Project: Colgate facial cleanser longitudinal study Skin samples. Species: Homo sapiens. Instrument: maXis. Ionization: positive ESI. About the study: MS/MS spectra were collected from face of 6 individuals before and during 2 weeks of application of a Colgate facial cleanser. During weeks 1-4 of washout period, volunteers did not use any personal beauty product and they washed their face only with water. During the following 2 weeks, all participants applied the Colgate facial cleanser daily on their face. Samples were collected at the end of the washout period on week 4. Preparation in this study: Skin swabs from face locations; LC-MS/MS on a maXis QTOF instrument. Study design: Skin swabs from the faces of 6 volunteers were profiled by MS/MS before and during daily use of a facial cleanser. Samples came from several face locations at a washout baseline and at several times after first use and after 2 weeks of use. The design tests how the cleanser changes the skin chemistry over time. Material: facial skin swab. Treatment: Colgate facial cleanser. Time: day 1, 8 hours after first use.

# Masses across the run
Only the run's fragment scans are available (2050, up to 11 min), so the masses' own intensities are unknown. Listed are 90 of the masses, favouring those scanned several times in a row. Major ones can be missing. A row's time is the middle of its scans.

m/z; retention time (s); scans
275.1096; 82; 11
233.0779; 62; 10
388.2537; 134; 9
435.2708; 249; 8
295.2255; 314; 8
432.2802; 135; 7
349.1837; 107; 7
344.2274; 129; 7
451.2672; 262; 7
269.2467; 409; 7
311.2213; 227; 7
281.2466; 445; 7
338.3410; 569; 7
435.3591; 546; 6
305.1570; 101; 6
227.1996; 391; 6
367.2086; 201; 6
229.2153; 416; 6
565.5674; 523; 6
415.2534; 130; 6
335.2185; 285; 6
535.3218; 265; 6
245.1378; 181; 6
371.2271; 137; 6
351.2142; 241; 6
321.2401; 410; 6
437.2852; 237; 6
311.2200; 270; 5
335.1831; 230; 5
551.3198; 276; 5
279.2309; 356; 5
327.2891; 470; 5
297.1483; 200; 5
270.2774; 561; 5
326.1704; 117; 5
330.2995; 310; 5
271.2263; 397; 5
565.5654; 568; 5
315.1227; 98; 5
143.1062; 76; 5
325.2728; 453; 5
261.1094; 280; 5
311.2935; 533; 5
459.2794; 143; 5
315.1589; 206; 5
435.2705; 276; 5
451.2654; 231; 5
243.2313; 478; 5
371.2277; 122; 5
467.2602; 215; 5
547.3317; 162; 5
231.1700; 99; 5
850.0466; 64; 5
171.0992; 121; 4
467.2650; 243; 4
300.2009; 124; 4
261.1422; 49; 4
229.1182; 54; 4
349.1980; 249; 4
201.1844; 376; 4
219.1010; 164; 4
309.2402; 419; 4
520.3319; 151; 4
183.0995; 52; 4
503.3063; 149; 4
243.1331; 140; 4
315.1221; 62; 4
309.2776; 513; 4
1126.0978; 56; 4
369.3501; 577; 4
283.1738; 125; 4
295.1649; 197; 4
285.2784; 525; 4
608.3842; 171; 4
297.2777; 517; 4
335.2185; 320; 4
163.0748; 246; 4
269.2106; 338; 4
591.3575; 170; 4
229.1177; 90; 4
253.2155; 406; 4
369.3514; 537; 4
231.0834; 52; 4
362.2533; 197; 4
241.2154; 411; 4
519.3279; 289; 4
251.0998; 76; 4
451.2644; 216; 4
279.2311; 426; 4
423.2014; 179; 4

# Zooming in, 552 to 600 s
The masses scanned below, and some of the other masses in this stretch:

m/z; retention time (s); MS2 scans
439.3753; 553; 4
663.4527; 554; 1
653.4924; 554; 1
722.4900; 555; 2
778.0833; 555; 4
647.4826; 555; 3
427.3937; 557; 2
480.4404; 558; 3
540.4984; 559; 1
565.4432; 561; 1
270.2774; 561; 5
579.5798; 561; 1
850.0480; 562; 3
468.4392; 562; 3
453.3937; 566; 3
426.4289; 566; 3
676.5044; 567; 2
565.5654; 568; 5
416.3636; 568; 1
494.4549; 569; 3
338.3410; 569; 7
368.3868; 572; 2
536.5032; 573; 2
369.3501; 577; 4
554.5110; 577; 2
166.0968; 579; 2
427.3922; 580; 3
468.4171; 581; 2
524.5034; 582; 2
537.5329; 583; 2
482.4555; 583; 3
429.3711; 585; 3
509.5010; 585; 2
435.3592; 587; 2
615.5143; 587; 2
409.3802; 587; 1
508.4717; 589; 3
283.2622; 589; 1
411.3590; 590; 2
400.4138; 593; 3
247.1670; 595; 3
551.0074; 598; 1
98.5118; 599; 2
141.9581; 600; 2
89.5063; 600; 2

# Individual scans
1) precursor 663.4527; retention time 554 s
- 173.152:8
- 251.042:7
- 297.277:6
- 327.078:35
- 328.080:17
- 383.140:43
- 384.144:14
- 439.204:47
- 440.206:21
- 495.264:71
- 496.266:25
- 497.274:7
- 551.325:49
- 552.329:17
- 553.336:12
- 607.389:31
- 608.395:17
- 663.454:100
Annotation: [M+H]+ of C42H63O4P, probably Tris(2,4-di-tert-butylphenyl)phosphate, CC(C)(C)c1ccc(OP(=O)(Oc2ccc(C(C)(C)C)cc2C(C)(C)C)Oc2ccc(C(C)(C)C)cc2C(C)(C)C)c(C(C)(C)C)c1.
Candidates for C42H63O4P [M+H]+, with the chance of each:
- Tris(2,4-di-tert-butylphenyl)phosphate, CC(C)(C)c1ccc(OP(=O)(Oc2ccc(C(C)(C)C)cc2C(C)(C)C)Oc2ccc(C(C)(C)C)cc2C(C)(C)C)c(C(C)(C)C)c1 (0.81)
- not listed (0.19)
Annotated peaks:
- m/z 663.454 C42H64O4P+ (precursor)
- m/z 608.395 C38H57O4P+•
- m/z 607.389 C38H56O4P+ loss of C4H8
- m/z 551.325 C34H48O4P+
- m/z 495.264 C30H40O4P+
- m/z 383.140 C22H24O4P+
- m/z 327.078 C18H16O4P+

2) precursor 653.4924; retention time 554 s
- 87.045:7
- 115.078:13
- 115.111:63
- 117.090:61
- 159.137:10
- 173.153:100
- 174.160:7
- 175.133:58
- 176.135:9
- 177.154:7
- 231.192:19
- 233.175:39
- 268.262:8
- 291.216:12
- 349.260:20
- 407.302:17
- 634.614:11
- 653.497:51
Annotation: Small ions: 174.160 C8H20N3O+, 87.045 C4H7O2+.

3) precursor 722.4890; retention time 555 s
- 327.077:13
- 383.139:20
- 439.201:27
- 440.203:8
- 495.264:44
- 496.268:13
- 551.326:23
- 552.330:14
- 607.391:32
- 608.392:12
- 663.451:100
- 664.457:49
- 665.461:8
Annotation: Ion formula probably C44H69NO5P+.
Annotated peaks:
- m/z 663.451 C42H64O4P+ loss of C2H5NO
- m/z 607.391 C38H56O4P+
- m/z 551.326 C34H48O4P+
- m/z 495.264 C30H40O4P+
- m/z 439.201 C26H32O4P+
- m/z 383.139 C22H24O4P+
- m/z 327.077 C18H16O4P+

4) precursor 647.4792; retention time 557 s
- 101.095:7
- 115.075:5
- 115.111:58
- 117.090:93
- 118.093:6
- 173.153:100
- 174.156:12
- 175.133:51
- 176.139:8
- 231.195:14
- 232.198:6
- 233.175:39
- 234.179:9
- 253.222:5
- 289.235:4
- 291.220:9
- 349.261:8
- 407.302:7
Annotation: Small ions: 173.153 C10H21O2+, 115.075 C6H11O2+.

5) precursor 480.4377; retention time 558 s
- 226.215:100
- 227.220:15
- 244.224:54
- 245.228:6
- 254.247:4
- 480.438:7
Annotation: Ion formula probably C30H58NO3+. This scan alone may not settle the call.
Annotated peaks:
- m/z 480.438 C30H58NO3+ (precursor)
- m/z 254.247 C16H32NO+
- m/z 226.215 C14H28NO+

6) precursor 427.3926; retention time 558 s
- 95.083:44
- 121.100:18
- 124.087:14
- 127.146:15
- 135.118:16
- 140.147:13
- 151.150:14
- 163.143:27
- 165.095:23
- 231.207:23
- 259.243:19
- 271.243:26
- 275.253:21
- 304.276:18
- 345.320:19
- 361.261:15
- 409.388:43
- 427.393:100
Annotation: Ion formula probably C30H51O+. Some main peaks are unassigned, so the spectrum may be mixed.

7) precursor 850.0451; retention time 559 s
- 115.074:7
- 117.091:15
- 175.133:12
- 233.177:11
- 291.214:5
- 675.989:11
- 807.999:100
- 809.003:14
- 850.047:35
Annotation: Losses from the precursor: C3H6 to 807.999. Small ions: 117.091 C6H13O2+.

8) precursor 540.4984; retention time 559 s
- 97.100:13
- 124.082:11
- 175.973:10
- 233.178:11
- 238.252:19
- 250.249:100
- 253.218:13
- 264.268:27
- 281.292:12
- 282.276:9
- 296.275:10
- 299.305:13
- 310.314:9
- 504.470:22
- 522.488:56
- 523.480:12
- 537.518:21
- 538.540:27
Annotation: The ion is C33H66NO4+.

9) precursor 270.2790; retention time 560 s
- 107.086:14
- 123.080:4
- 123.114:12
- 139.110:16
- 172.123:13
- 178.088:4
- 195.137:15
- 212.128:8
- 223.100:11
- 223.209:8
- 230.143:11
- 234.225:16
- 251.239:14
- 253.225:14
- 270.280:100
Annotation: Ion formula probably C17H36NO+. This scan alone may not settle the call.

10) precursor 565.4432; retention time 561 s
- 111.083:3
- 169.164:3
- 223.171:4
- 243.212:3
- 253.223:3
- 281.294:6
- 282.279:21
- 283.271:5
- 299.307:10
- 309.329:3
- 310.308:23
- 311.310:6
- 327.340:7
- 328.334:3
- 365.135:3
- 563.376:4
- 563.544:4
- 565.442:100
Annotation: Unknown.

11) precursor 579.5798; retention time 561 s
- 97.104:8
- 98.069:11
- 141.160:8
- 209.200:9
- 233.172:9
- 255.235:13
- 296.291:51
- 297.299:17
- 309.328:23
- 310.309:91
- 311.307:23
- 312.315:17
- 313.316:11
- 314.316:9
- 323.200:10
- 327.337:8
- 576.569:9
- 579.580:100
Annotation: Ion formula probably C37H75N2O2+.

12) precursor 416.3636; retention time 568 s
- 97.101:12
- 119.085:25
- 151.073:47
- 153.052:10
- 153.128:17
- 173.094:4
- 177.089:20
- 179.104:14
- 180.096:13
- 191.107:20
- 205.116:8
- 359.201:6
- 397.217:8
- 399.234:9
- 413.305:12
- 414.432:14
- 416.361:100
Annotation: Small ions: 153.128 C10H17O+, 119.085 C9H11+, 97.101 C7H13+.

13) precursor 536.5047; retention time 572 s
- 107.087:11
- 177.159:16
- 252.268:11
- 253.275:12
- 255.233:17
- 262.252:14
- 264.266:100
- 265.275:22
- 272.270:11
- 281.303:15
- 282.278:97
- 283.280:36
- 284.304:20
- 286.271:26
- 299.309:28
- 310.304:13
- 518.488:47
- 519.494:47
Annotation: Level 3: Cer 18:1;O2/16:1 | C34H65NO3 | [M+H]+.
Annotated peaks:
- m/z 282.278 C18H36NO+
- m/z 264.266 C18H34N+
- m/z 262.252 C18H32N+
- m/z 252.268 C17H34N+

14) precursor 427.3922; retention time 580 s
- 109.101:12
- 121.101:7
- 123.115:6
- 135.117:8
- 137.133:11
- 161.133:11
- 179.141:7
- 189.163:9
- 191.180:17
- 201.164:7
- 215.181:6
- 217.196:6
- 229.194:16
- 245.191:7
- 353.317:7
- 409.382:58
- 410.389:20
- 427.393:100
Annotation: The ion is C30H51O+.
Candidates for C30H50O [M+H]+, with the chance of each:
- obtusifoliol, C=C(CCC(C)C1CCC2(C)C3=C(CCC12C)C1(C)CCC(O)C(C)C1CC3)C(C)C (0.12)
- cycloartenol, CC(C)=CCCC(C)C1CCC2(C)C3CCC4C(C)(C)C(O)CCC45CC35CCC12C (0.07)
- lanosterol, CC(C)=CCCC(C)C1CCC2(C)C3=C(CCC12C)C1(C)CCC(O)C(C)(C)C1CC3 (0.06)
- Citrostadienol, CC=C(CCC(C)C1CCC2C3=CCC4C(C)C(O)CCC4(C)C3CCC21C)C(C)C (0.06)
- C=C(CCC=C(C)CCC=C(C)C)C1CCC2C1(C)CCC1C(C)(C)C(O)CCC12C (0.04)
- not listed (0.65)
Annotated peaks:
- m/z 427.393 C30H51O+ (precursor)
- m/z 410.389 C30H50+•
- m/z 409.382 C30H49+ loss of H2O
- m/z 229.194 C17H25+
- m/z 201.164 C15H21+
- m/z 189.163 C14H21+
- m/z 135.117 C10H15+
- m/z 121.101 C9H13+
- m/z 109.101 C8H13+

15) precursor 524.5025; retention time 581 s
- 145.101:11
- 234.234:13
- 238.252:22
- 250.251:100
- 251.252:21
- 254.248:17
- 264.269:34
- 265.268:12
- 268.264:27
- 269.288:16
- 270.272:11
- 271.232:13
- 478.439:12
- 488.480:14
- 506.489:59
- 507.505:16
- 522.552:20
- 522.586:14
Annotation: Lipid: Cer 33:1;O2 (C33H65NO3, [M+H]+).
Annotated peaks:
- m/z 488.480 C33H62NO+ loss of 2 H2O
- m/z 268.264 C17H34NO+
- m/z 264.269 C18H34N+
- m/z 254.248 C16H32NO+
- m/z 238.252 C16H32N+
- m/z 145.101 C11H13+

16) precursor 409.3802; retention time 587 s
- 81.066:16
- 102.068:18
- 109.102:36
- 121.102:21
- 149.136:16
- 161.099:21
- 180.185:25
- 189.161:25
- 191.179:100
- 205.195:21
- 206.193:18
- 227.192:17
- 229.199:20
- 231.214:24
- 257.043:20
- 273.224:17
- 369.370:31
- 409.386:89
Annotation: Not annotated.

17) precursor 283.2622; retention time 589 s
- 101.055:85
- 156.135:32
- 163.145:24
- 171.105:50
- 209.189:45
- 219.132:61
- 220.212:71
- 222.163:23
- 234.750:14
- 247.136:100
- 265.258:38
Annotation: C18H35O2+; most likely C18H34O2 as [M+H]+. No structure assigned.

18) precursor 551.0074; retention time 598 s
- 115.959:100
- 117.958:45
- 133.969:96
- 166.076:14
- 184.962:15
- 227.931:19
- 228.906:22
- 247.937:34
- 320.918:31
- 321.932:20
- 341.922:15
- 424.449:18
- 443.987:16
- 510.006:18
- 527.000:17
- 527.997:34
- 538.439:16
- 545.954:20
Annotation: Reads as inorganic or metal-containing ion.

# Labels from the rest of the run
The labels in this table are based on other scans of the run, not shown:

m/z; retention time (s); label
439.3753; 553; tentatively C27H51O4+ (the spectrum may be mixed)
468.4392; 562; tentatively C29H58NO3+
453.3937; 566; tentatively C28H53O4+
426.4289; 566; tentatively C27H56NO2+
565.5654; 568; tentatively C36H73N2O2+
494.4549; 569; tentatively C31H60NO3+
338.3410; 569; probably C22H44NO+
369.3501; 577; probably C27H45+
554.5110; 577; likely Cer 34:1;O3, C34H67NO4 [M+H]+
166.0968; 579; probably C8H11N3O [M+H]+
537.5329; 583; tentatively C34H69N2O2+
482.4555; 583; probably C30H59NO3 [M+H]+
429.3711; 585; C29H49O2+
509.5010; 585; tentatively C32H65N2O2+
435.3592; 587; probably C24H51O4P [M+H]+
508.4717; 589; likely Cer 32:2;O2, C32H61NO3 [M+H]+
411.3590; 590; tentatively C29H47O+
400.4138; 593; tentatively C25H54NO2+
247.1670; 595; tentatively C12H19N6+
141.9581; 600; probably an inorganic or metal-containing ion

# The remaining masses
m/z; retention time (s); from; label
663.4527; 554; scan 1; likely Tris(2,4-di-tert-butylphenyl)phosphate, C42H63O4P [M+H]+, usually a lab contaminant
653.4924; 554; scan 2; unknown
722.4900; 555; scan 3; tentatively C44H69NO5P+
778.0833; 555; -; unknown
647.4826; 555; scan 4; unknown
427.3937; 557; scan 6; tentatively C30H51O+ (the spectrum may be mixed)
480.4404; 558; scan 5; tentatively C30H58NO3+
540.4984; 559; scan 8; probably C33H66NO4+
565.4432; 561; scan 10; unknown
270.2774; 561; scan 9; tentatively C17H36NO+
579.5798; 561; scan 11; tentatively C37H75N2O2+
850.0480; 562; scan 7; unknown
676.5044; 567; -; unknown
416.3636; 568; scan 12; unknown
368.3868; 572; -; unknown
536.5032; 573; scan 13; Cer 18:1;O2/16:1, C34H65NO3 [M+H]+
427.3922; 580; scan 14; C30H51O+
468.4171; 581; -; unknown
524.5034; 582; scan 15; Cer 33:1;O2, C33H65NO3 [M+H]+
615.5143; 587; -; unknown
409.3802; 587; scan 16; unknown
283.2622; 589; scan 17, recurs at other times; probably C18H34O2 [M+H]+ (perhaps background, or a peak's tail)
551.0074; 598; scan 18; probably an inorganic or metal-containing ion
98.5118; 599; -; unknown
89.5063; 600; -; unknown